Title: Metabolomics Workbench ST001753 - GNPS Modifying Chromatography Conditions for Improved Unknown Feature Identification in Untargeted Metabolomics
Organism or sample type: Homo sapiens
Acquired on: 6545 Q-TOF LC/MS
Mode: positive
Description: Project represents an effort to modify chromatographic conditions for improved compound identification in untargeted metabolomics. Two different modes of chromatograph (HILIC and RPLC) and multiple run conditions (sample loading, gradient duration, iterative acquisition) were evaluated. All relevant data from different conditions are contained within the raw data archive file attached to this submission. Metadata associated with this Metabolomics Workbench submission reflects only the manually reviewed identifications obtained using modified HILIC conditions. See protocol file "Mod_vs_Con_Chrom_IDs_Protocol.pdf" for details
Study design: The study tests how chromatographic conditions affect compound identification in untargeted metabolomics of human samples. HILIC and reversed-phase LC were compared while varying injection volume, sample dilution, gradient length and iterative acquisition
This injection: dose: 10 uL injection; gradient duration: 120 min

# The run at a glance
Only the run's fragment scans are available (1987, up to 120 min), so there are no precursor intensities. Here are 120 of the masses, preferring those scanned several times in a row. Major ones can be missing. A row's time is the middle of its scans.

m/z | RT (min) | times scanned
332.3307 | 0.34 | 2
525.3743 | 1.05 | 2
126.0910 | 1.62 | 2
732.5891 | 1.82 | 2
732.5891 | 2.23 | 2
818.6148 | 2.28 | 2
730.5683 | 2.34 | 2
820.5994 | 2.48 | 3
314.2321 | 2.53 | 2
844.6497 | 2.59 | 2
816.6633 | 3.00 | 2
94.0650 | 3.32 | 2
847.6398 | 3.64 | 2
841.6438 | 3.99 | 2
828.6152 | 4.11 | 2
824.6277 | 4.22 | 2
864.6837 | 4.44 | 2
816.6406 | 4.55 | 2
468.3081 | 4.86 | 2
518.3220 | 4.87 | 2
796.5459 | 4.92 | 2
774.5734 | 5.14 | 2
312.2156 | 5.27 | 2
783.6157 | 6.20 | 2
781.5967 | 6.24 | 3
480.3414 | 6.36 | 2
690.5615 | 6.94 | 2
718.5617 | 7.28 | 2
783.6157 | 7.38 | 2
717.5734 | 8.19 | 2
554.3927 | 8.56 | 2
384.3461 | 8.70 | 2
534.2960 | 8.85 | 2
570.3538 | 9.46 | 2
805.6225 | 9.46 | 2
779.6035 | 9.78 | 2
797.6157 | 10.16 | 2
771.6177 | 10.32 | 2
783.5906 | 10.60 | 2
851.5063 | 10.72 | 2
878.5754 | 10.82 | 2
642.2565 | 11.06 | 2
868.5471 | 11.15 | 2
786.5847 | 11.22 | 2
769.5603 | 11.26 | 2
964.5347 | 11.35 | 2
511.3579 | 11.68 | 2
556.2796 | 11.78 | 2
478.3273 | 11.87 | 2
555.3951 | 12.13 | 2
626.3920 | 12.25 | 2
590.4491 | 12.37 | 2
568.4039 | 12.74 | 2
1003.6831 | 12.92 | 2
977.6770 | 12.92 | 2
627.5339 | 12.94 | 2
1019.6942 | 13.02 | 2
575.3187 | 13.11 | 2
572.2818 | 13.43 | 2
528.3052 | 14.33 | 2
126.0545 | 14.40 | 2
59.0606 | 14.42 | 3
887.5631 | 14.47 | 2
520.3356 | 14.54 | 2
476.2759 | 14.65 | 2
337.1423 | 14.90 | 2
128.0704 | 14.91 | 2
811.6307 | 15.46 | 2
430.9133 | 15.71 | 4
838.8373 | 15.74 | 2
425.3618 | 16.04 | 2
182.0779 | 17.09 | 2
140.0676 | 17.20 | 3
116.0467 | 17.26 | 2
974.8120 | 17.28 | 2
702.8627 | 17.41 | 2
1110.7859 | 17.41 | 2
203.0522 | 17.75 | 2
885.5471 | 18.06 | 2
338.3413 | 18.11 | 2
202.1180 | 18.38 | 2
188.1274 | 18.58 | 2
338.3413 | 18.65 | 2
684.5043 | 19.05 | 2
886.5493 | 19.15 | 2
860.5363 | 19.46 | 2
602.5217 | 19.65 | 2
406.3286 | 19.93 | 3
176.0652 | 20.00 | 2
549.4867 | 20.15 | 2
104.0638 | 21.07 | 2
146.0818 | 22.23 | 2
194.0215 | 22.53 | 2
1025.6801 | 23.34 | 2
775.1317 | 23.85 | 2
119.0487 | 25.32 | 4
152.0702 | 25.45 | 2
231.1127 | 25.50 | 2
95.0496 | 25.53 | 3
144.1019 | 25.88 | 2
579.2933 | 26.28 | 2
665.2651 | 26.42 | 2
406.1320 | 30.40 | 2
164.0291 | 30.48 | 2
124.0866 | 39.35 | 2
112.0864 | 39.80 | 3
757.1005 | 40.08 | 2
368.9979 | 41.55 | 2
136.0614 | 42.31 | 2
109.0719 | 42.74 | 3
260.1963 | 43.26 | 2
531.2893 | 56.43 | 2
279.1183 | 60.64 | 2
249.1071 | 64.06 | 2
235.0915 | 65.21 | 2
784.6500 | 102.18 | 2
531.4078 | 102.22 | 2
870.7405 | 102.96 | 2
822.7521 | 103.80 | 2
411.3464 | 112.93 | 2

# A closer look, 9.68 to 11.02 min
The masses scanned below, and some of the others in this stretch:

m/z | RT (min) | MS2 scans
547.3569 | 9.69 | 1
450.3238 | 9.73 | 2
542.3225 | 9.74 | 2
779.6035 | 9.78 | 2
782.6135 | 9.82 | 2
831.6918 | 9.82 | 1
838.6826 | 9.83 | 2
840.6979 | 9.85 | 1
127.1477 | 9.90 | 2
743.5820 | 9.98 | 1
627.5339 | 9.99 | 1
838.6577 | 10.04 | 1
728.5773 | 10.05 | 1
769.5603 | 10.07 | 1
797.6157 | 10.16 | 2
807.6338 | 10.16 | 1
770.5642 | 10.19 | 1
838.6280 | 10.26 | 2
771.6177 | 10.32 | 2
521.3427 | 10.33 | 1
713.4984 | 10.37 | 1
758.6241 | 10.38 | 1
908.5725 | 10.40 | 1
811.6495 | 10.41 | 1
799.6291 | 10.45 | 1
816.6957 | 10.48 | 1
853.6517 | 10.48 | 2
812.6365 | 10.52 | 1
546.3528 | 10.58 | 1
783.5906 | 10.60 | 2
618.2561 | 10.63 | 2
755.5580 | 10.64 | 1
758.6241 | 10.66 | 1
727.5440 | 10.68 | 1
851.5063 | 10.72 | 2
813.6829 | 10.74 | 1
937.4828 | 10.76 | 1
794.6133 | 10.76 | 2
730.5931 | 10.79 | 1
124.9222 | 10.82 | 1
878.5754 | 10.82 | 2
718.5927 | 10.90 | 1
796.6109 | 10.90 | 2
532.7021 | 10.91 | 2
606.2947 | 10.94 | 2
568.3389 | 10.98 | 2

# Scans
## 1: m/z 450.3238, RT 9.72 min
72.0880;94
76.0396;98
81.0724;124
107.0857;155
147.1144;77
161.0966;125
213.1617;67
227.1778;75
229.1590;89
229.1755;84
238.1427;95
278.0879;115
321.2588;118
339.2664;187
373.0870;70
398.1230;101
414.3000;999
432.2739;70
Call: Fragments with one fitting formula: 107.0857 C8H11+, 76.0396 C2H6NO2+. Formula: undetermined. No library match.

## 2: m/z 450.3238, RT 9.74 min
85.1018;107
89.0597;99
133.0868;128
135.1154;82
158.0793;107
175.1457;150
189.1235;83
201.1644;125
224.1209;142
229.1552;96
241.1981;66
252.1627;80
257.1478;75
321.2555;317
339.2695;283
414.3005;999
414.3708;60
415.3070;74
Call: Fragments with one fitting formula: 133.0868 C6H13O3+, 89.0597 C4H9O2+, 85.1018 C6H13+. Formula: undetermined. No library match.

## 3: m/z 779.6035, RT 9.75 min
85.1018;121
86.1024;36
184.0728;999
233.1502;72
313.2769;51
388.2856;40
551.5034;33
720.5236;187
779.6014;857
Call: Probably SM 40:5;O2, C45H83N2O6P, as [M+H]+.
Peaks: m/z 85.1018 C6H13+ | m/z 184.0728 C5H15NO4P+ | m/z 388.2856 C24H38NO3+ | m/z 779.6014 C45H84N2O6P+ (precursor)

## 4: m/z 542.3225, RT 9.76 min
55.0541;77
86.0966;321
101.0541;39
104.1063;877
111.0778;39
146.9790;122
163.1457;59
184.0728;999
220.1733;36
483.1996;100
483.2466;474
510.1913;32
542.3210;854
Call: Probably LPC 20:5, C28H48NO7P, as [M+H]+.
Peaks: m/z 55.0541 C4H7+ | m/z 86.0966 C5H12N+ | m/z 104.1063 C5H14NO+ | m/z 184.0728 C5H15NO4P+ | m/z 542.3210 C28H49NO7P+ (precursor)

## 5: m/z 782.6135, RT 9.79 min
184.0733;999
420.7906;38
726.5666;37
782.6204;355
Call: Ion formula probably C44H85N3O6P+.
Peaks: m/z 184.0733 C5H15NO4P+ | m/z 782.6204 C44H85N3O6P+ (precursor)

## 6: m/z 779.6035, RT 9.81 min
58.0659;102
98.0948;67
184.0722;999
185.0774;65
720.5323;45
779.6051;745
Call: Likely formula C45H83N2O6P ([M+H]+, ion C45H84N2O6P+).
Peaks: m/z 58.0659 C3H8N+ | m/z 184.0722 C5H15NO4P+ | m/z 720.5323 C42H75NO6P+ (loss of C3H9N) | m/z 779.6051 C45H84N2O6P+ (precursor)

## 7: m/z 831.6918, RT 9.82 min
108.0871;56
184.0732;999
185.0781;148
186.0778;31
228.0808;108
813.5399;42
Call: Likely formula C47H95N2O7P ([M+H]+, ion C47H96N2O7P+).
Peaks: m/z 184.0732 C5H15NO4P+

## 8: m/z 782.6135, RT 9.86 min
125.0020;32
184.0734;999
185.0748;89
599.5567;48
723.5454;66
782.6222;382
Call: Ion formula probably C44H85N3O6P+.
Peaks: m/z 184.0734 C5H15NO4P+ | m/z 723.5454 C41H76N2O6P+ (loss of C3H9N) | m/z 782.6222 C44H85N3O6P+ (precursor)

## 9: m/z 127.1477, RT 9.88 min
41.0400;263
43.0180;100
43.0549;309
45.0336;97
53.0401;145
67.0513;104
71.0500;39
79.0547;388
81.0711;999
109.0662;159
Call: Ion formula probably C9H19+. This spectrum alone may not be enough to confirm it. Much of the strong signal is not assigned to this ion.

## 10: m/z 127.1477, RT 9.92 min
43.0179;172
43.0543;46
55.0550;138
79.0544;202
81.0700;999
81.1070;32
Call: Ion formula probably C9H19+. This spectrum alone may not be enough to confirm it. Much of the strong signal is not assigned to this ion.

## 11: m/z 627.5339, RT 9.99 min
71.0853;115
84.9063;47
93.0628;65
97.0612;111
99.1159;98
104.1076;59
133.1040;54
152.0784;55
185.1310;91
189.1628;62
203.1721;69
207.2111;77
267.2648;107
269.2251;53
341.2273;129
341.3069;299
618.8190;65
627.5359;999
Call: Ion formula probably C41H71O4+.

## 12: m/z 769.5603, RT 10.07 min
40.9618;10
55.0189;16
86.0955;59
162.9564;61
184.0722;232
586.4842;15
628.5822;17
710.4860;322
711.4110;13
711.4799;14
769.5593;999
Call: Neutral losses: C3H9N to 710.4860. Fragments with one fitting formula: 86.0955 C5H12N+. Formula: undetermined. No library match.

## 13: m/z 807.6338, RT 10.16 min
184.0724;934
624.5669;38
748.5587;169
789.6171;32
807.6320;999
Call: The ion is C45H89N2NaO6P+. Likely class: Sphingolipids. Another ion of the same compound would help confirm this.
Peaks: m/z 748.5587 C42H80NNaO6P+ (loss of C3H9N) | m/z 807.6320 C45H89N2NaO6P+ (precursor)

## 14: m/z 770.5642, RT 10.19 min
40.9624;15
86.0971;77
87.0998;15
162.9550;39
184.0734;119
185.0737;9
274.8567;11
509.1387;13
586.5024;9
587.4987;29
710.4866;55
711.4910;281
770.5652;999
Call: Tentatively the lipid PC 33:0 (C41H82NO8P, [M+Na]+).
Peaks: m/z 86.0971 C5H12N+ | m/z 711.4910 C38H73NaO8P+ (loss of C3H9N) | m/z 770.5652 C41H82NNaO8P+ (precursor)

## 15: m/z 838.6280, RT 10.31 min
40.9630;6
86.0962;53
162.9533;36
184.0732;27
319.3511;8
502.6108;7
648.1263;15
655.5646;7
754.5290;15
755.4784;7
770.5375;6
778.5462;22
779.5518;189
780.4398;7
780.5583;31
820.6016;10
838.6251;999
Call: Lipid PC 38:1 (C46H90NO8P, [M+Na]+); chains and positions are not fixed.
Peaks: m/z 86.0962 C5H12N+ | m/z 779.5518 C43H81NaO8P+ (loss of C3H9N) | m/z 838.6251 C46H90NNaO8P+ (precursor)

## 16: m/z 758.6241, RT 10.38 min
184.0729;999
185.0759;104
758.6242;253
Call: Probably SM 38:2;O2, C43H85N2O6P, as [M+H]+. What was isolated is the M+1 isotope of that ion.

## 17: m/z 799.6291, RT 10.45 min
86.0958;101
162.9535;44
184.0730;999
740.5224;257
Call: Ion formula probably C45H88N2O7P+.
Peaks: m/z 86.0958 C5H12N+ | m/z 162.9535 C2N2O5P+ | m/z 184.0730 C5H15NO4P+

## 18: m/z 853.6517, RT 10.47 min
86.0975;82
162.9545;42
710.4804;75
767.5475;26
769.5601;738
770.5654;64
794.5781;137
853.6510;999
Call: Neutral losses: C3H9N to 794.5781. Fragments with one fitting formula: 86.0975 C5H12N+. Formula: undetermined. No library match.

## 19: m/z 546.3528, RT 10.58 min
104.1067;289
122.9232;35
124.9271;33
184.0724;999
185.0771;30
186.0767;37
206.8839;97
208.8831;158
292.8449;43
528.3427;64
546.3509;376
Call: LPC 20:3, C28H52NO7P, [M+H]+; lysophosphatidylcholine by its class-specific fragments.
Peaks: m/z 104.1067 C5H14NO+ | m/z 184.0724 C5H15NO4P+ | m/z 528.3427 C28H51NO6P+ (loss of H2O) | m/z 546.3509 C28H53NO7P+ (precursor)

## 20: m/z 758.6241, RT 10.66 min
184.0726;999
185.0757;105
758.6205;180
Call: Probably SM 38:2;O2, C43H85N2O6P, as [M+H]+. What was isolated is the M+1 isotope of that ion.

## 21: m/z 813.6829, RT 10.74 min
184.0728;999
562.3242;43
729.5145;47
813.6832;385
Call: Lipid: SM 42:2;O2 (C47H93N2O6P, [M+H]+). Only the total of carbons and double bonds is known.
Peaks: m/z 184.0728 C5H15NO4P+ | m/z 813.6832 C47H94N2O6P+ (precursor)

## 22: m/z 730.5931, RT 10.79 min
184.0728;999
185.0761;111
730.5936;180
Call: Probably SM 36:2;O2, C41H81N2O6P, as [M+H]+. What was isolated is the M+1 isotope of that ion.

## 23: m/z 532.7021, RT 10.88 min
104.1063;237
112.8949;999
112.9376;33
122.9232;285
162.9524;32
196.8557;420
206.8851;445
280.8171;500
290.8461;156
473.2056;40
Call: Reads as inorganic or metal-containing ion.

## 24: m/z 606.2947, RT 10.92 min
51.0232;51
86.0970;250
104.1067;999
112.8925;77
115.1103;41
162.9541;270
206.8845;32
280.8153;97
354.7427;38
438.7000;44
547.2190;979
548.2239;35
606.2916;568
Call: Probably LPC 22:6, C30H50NO7P, as [M+K]+. Another ion of the same compound would help confirm this.
Peaks: m/z 51.0232 C4H3+ | m/z 86.0970 C5H12N+ | m/z 104.1067 C5H14NO+ | m/z 547.2190 C27H41KO7P+ (loss of C3H9N) | m/z 606.2916 C30H50KNO7P+ (precursor)

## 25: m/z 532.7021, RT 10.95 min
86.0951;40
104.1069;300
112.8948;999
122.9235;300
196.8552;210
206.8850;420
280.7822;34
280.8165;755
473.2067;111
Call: Reads as inorganic or metal-containing ion.

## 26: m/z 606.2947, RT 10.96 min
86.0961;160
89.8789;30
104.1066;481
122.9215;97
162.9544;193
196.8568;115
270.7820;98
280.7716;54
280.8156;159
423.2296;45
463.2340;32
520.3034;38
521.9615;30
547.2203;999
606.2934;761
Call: Probably LPC 22:6, C30H50NO7P, as [M+K]+. Another ion of the same compound would help confirm this.
Peaks: m/z 86.0961 C5H12N+ | m/z 104.1066 C5H14NO+ | m/z 547.2203 C27H41KO7P+ (loss of C3H9N) | m/z 606.2934 C30H50KNO7P+ (precursor)

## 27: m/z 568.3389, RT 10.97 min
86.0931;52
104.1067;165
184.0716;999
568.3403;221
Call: Ion formula probably C28H52NNaO7P+. Another ion of the same compound would help confirm this.
Peaks: m/z 104.1067 C5H14NO+ | m/z 568.3403 C28H52NNaO7P+ (precursor)

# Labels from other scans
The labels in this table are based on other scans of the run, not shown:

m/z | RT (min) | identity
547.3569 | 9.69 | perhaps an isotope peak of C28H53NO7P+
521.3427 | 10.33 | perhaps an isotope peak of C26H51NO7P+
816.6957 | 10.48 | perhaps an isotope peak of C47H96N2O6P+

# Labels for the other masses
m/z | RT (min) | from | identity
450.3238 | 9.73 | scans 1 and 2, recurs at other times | unknown (perhaps background, or a peak's tail)
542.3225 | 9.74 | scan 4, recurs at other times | likely LPC 20:5, C28H48NO7P [M+H]+ (perhaps background, or a peak's tail)
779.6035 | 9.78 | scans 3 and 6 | likely SM 40:5;O2, C45H83N2O6P [M+H]+
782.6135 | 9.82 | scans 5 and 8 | tentatively C44H85N3O6P+
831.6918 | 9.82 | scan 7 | probably C47H95N2O7P [M+H]+
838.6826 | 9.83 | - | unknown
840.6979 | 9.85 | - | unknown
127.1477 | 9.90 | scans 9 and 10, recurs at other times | tentatively C9H19+ (the spectrum may be mixed) (perhaps background, or a peak's tail)
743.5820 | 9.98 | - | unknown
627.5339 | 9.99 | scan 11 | tentatively C41H71O4+
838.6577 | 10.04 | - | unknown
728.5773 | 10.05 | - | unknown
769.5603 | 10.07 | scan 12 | unknown
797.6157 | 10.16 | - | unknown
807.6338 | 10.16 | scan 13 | probably C45H89N2NaO6P+
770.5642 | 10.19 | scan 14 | tentatively PC 33:0, C41H82NO8P [M+Na]+
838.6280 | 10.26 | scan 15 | PC 38:1, C46H90NO8P [M+Na]+
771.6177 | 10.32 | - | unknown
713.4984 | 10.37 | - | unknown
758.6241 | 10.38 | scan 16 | perhaps an isotope peak of C43H86N2O6P+
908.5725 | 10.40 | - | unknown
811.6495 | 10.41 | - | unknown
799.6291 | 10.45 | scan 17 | tentatively C45H88N2O7P+
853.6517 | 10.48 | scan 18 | unknown
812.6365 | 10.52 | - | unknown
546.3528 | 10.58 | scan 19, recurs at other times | LPC 20:3, C28H52NO7P [M+H]+ (perhaps background, or a peak's tail)
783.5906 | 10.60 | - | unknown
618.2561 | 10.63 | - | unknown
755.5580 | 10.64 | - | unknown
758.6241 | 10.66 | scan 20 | perhaps an isotope peak of C43H86N2O6P+
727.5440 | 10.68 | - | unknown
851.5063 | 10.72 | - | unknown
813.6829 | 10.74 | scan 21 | SM 42:2;O2, C47H93N2O6P [M+H]+
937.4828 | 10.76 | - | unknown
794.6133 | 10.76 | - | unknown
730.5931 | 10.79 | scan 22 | perhaps an isotope peak of C41H82N2O6P+
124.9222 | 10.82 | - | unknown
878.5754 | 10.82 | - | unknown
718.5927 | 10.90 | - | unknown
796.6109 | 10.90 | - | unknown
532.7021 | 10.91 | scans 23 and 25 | probably an inorganic or metal-containing ion
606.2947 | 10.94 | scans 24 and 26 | likely LPC 22:6, C30H50NO7P [M+K]+
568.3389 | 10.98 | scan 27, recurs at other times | tentatively C28H52NNaO7P+ (perhaps background, or a peak's tail)